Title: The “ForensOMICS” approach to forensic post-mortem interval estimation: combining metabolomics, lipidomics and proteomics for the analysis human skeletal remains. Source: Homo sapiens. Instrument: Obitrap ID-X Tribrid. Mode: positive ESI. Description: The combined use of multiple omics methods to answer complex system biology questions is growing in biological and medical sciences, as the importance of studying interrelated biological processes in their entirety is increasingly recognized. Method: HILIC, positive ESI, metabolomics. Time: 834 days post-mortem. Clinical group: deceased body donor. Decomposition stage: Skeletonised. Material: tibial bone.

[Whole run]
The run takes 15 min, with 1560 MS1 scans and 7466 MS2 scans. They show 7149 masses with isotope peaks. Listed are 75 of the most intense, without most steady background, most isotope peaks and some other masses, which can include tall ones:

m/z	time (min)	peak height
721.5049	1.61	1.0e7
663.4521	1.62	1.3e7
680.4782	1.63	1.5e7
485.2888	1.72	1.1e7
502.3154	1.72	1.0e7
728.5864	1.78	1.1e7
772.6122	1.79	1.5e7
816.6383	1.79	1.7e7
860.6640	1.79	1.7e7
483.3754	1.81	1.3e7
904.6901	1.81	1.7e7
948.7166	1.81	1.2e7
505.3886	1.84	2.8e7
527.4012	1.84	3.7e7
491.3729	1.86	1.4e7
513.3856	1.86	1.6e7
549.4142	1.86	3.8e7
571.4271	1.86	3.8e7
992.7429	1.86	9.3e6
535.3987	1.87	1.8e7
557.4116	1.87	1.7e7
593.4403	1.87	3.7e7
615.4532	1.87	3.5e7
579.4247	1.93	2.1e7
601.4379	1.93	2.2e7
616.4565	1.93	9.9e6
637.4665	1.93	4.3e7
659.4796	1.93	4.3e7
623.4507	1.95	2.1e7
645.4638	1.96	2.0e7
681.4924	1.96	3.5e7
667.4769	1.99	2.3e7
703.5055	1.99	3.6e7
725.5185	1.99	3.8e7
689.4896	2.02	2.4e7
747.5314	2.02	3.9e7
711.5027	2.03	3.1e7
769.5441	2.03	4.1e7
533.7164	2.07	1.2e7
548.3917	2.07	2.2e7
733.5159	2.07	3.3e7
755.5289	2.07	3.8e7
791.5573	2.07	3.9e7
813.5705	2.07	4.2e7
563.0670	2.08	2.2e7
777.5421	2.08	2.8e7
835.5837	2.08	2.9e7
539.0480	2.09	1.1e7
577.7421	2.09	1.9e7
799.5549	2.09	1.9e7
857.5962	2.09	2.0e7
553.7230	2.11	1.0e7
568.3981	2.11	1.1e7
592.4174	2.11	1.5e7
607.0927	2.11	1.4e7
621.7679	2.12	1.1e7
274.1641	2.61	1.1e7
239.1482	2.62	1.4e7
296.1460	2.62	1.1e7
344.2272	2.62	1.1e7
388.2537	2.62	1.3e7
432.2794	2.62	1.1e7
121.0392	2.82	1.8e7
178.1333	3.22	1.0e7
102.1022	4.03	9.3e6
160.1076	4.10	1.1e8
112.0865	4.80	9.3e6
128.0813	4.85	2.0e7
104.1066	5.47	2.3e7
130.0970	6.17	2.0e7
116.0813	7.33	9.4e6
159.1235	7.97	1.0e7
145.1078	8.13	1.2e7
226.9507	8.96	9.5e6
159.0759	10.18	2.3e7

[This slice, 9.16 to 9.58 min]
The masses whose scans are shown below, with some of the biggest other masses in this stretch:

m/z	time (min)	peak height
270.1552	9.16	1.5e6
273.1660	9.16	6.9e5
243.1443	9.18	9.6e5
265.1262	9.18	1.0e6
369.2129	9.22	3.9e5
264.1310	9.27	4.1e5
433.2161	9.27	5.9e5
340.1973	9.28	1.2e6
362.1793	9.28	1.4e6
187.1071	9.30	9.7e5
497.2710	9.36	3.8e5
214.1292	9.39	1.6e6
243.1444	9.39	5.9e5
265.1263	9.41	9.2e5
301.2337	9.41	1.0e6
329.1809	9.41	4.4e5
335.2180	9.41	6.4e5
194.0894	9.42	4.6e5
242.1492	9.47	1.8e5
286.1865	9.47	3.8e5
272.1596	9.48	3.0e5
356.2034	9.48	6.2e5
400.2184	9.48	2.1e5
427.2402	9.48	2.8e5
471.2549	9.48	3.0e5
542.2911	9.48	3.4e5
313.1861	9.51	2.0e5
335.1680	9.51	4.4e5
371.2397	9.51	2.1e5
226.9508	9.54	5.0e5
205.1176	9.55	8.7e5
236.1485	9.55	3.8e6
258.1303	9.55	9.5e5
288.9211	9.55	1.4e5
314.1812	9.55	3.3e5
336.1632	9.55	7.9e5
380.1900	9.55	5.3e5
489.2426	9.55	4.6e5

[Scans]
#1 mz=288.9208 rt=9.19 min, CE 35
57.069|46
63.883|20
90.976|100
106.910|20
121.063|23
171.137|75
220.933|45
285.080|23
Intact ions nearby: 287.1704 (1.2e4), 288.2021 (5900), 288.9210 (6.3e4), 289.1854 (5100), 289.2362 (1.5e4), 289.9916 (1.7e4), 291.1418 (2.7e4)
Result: No annotation.

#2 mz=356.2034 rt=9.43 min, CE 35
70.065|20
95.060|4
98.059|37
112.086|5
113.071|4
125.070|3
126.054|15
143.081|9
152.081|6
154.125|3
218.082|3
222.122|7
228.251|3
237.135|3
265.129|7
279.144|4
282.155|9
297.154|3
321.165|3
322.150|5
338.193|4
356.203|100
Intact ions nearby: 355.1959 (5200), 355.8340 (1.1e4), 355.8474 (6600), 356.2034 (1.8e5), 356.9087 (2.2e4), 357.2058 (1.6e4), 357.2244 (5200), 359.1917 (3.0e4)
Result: No confident match or formula.

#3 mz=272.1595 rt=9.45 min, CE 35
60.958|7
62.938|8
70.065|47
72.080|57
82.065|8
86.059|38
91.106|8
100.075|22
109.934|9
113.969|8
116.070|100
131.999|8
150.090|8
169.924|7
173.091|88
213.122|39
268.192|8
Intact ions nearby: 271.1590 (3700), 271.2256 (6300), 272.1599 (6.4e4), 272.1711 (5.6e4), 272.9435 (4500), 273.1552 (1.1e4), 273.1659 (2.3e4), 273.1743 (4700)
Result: Ion formula C12H22N3O4+; adduct and structure open. Class: Polypeptides.
Peak assignments:
  70.065 C4H8N+
  72.080 C4H10N+
  82.065 C5H8N+
  86.059 C4H8NO+
  100.075 C5H10NO+
  116.070 C5H10NO2+
  150.090 C9H12NO+
  173.091 C7H13N2O3+
  213.122 C10H17N2O3+

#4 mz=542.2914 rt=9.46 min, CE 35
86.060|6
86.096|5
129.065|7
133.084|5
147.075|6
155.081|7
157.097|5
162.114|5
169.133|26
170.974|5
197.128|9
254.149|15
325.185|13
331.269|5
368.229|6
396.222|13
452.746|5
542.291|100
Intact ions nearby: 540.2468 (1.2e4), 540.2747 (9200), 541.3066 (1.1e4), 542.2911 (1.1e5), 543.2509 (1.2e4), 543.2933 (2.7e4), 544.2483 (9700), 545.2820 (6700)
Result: No confident match or formula.

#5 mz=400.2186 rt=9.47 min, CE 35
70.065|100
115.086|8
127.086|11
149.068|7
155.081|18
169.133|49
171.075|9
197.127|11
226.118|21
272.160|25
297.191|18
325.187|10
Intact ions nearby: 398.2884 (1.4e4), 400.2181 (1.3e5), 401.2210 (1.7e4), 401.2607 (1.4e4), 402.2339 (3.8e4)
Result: Likely formula C17H29N5O6 ([M+H]+, ion C17H30N5O6+). Class: Polypeptides.
Candidates for C17H29N5O6 [M+H]+, with the chance of each:
  CC(N)C(=O)NCC(=O)N1CCCC1C(=O)NC(C(=O)NCC(=O)O)C(C)C (in silico) 0.15
  CC(NC(=O)CN)C(=O)N1CCCC1C(=O)NC(C(=O)NCC(=O)O)C(C)C (in silico) 0.03
  other 0.82
Peak assignments:
  70.065 C4H8N+
  115.086 C5H11N2O+
  127.086 C6H11N2O+
  155.081 C7H11N2O2+
  169.133 C9H17N2O+
  171.075 C7H11N2O3+
  197.127 C10H17N2O2+
  226.118 C10H16N3O3+
  272.160 C12H22N3O4+
  297.191 C14H25N4O3+

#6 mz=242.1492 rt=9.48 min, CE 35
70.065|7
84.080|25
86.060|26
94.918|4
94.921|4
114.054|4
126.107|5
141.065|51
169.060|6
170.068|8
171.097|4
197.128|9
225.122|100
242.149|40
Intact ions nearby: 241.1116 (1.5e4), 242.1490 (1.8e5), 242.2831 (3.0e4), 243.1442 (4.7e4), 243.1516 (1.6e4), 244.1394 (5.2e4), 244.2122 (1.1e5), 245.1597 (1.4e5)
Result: Likely formula C11H19N3O3 ([M+H]+, ion C11H20N3O3+). Class: Carboxylic acids and derivatives.
Candidates for C11H19N3O3 [M+H]+, with the chance of each:
  NCCCCC1NC(=O)C2CC(O)CN2C1=O (in silico) 0.12
  other 0.88
Peak assignments:
  70.065 C4H8N+
  84.080 C5H10N+
  86.060 C4H8NO+
  114.054 C5H8NO2+
  141.065 C6H9N2O2+
  169.060 C7H9N2O3+
  197.128 C10H17N2O2+
  225.122 C11H17N2O3+
  242.149 C11H20N3O3+ (precursor)

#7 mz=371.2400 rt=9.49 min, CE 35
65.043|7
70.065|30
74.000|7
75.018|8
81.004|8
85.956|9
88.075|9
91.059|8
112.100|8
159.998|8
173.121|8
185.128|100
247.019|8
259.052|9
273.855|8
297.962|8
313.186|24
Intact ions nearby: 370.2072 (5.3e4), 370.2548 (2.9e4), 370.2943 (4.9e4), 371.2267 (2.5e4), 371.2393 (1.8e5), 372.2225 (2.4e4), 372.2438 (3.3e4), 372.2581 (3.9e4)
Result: Unassigned.

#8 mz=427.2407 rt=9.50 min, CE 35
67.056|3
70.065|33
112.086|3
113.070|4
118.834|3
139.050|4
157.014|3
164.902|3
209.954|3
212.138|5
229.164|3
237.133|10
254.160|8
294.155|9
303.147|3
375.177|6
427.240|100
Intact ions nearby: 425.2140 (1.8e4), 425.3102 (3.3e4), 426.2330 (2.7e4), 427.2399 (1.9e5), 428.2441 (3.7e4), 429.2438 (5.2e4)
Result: Not annotated.

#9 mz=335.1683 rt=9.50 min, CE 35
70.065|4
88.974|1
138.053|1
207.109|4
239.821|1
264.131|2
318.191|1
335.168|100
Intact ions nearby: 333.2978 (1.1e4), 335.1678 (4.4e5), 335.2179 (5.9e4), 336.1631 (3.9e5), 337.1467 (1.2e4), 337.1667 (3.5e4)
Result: Likely formula C14H24N4O4 ([M+Na]+, ion C14H24N4NaO4+). Another ion of the same compound would help confirm this.
Peak assignments:
  70.065 C4H8N+
  207.109 C9H16N2NaO2+
  264.131 C11H19N3NaO3+
  335.168 C14H24N4NaO4+ (precursor)

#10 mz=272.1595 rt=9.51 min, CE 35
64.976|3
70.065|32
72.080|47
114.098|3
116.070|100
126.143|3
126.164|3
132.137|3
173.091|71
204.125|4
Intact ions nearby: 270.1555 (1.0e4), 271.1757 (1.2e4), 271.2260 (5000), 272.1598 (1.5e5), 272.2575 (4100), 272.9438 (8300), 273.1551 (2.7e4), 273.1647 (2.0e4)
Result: Ion formula C12H22N3O4+; adduct and structure open.
Peak assignments:
  70.065 C4H8N+
  72.080 C4H10N+
  116.070 C5H10NO2+
  173.091 C7H13N2O3+

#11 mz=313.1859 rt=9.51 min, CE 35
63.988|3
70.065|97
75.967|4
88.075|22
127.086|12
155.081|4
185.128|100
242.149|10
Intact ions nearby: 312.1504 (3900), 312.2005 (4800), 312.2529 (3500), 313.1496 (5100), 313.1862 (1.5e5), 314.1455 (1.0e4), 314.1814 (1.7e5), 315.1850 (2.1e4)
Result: Ion formula C14H25N4O4+; adduct and structure open.
Peak assignments:
  70.065 C4H8N+
  88.075 C4H10NO+
  127.086 C6H11N2O+
  155.081 C7H11N2O2+
  185.128 C9H17N2O2+
  242.149 C11H20N3O3+

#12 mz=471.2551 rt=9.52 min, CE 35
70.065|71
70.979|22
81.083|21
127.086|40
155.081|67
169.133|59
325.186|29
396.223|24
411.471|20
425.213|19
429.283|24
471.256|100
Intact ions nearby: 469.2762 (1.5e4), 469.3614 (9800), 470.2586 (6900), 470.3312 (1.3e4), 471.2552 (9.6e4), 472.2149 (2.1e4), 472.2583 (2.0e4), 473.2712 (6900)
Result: Likely formula C20H34N6O7 ([M+H]+, ion C20H35N6O7+). Class: Polypeptides. This scan alone may not settle the call.
Peak assignments:
  70.065 C4H8N+
  127.086 C6H11N2O+
  155.081 C7H11N2O2+
  169.133 C9H17N2O+
  325.186 C15H25N4O4+
  396.223 C18H30N5O5+
  425.213 C18H29N6O6+
  471.256 C20H35N6O7+ (precursor)

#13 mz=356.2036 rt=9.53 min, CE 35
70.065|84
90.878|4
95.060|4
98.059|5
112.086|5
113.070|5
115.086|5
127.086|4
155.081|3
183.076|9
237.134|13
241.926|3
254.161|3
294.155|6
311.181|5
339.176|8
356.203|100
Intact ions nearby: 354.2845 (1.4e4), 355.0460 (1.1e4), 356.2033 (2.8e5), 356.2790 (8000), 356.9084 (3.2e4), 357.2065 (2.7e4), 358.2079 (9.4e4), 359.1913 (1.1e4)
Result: No confident match or formula.

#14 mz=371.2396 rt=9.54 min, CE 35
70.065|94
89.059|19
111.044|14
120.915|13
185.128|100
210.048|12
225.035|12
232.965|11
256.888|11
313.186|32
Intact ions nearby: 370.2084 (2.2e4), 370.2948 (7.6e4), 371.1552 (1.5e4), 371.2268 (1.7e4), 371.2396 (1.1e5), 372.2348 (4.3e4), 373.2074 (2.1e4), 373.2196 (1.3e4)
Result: Not annotated.

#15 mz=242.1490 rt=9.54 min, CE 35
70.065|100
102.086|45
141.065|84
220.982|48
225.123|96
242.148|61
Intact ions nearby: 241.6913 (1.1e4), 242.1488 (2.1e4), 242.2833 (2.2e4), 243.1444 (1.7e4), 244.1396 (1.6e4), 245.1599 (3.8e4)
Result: Likely formula C11H19N3O3 ([M+H]+, ion C11H20N3O3+). The spectrum may be mixed.
Peak assignments:
  70.065 C4H8N+
  141.065 C6H9N2O2+
  225.123 C11H17N2O3+
  242.148 C11H20N3O3+ (precursor)

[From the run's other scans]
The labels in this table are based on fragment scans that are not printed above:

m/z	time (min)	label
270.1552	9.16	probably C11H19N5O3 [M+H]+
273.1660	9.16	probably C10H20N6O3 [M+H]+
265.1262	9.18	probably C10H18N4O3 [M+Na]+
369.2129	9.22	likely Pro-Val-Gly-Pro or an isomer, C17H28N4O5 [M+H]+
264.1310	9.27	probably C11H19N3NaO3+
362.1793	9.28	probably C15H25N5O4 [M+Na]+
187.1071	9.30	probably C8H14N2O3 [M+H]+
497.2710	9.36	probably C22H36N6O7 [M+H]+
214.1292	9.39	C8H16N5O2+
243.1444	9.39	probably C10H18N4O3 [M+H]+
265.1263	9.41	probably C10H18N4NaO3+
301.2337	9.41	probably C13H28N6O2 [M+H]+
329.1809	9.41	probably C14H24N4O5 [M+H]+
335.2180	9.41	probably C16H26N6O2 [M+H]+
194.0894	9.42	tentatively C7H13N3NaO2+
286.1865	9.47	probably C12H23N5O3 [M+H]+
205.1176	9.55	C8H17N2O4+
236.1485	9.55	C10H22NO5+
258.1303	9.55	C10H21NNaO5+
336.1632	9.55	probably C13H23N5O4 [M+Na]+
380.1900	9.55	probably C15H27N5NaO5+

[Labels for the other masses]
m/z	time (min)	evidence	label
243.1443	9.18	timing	probably [M+H]+ of the molecule that gives 265.1262 (C10H18N4O3)
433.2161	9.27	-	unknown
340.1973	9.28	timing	probably [M+H]+ of the molecule that gives 362.1793 (C15H25N5O4)
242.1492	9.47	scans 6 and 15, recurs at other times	probably C11H19N3O3 [M+H]+ (perhaps background, or a peak's tail)
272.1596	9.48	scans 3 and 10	C12H22N3O4+
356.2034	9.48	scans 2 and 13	unknown
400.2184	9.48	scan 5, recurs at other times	probably C17H29N5O6 [M+H]+ (perhaps background, or a peak's tail)
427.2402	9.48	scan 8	unknown
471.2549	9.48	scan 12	probably C20H34N6O7 [M+H]+
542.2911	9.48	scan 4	unknown
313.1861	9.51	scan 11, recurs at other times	C14H25N4O4+ (perhaps background, or a peak's tail)
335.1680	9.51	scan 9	probably C14H24N4O4 [M+Na]+
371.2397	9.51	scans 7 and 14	unknown
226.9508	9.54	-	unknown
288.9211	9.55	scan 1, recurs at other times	unknown (perhaps background, or a peak's tail)
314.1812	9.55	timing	probably [M+H]+ of the molecule that gives 336.1632 (C13H23N5O4)
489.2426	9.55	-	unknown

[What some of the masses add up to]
- At 9.18 min, 2 masses probably come from one molecule, C10H18N4O3: 265.1262 [M+Na]+ and 243.1443 [M+H]+.
- At 9.28 min, 2 masses probably come from one molecule, C15H25N5O4: 362.1793 [M+Na]+ and 340.1973 [M+H]+.
- At 9.55 min, 2 masses probably come from one molecule, C13H23N5O4: 336.1632 [M+Na]+ and 314.1812 [M+H]+.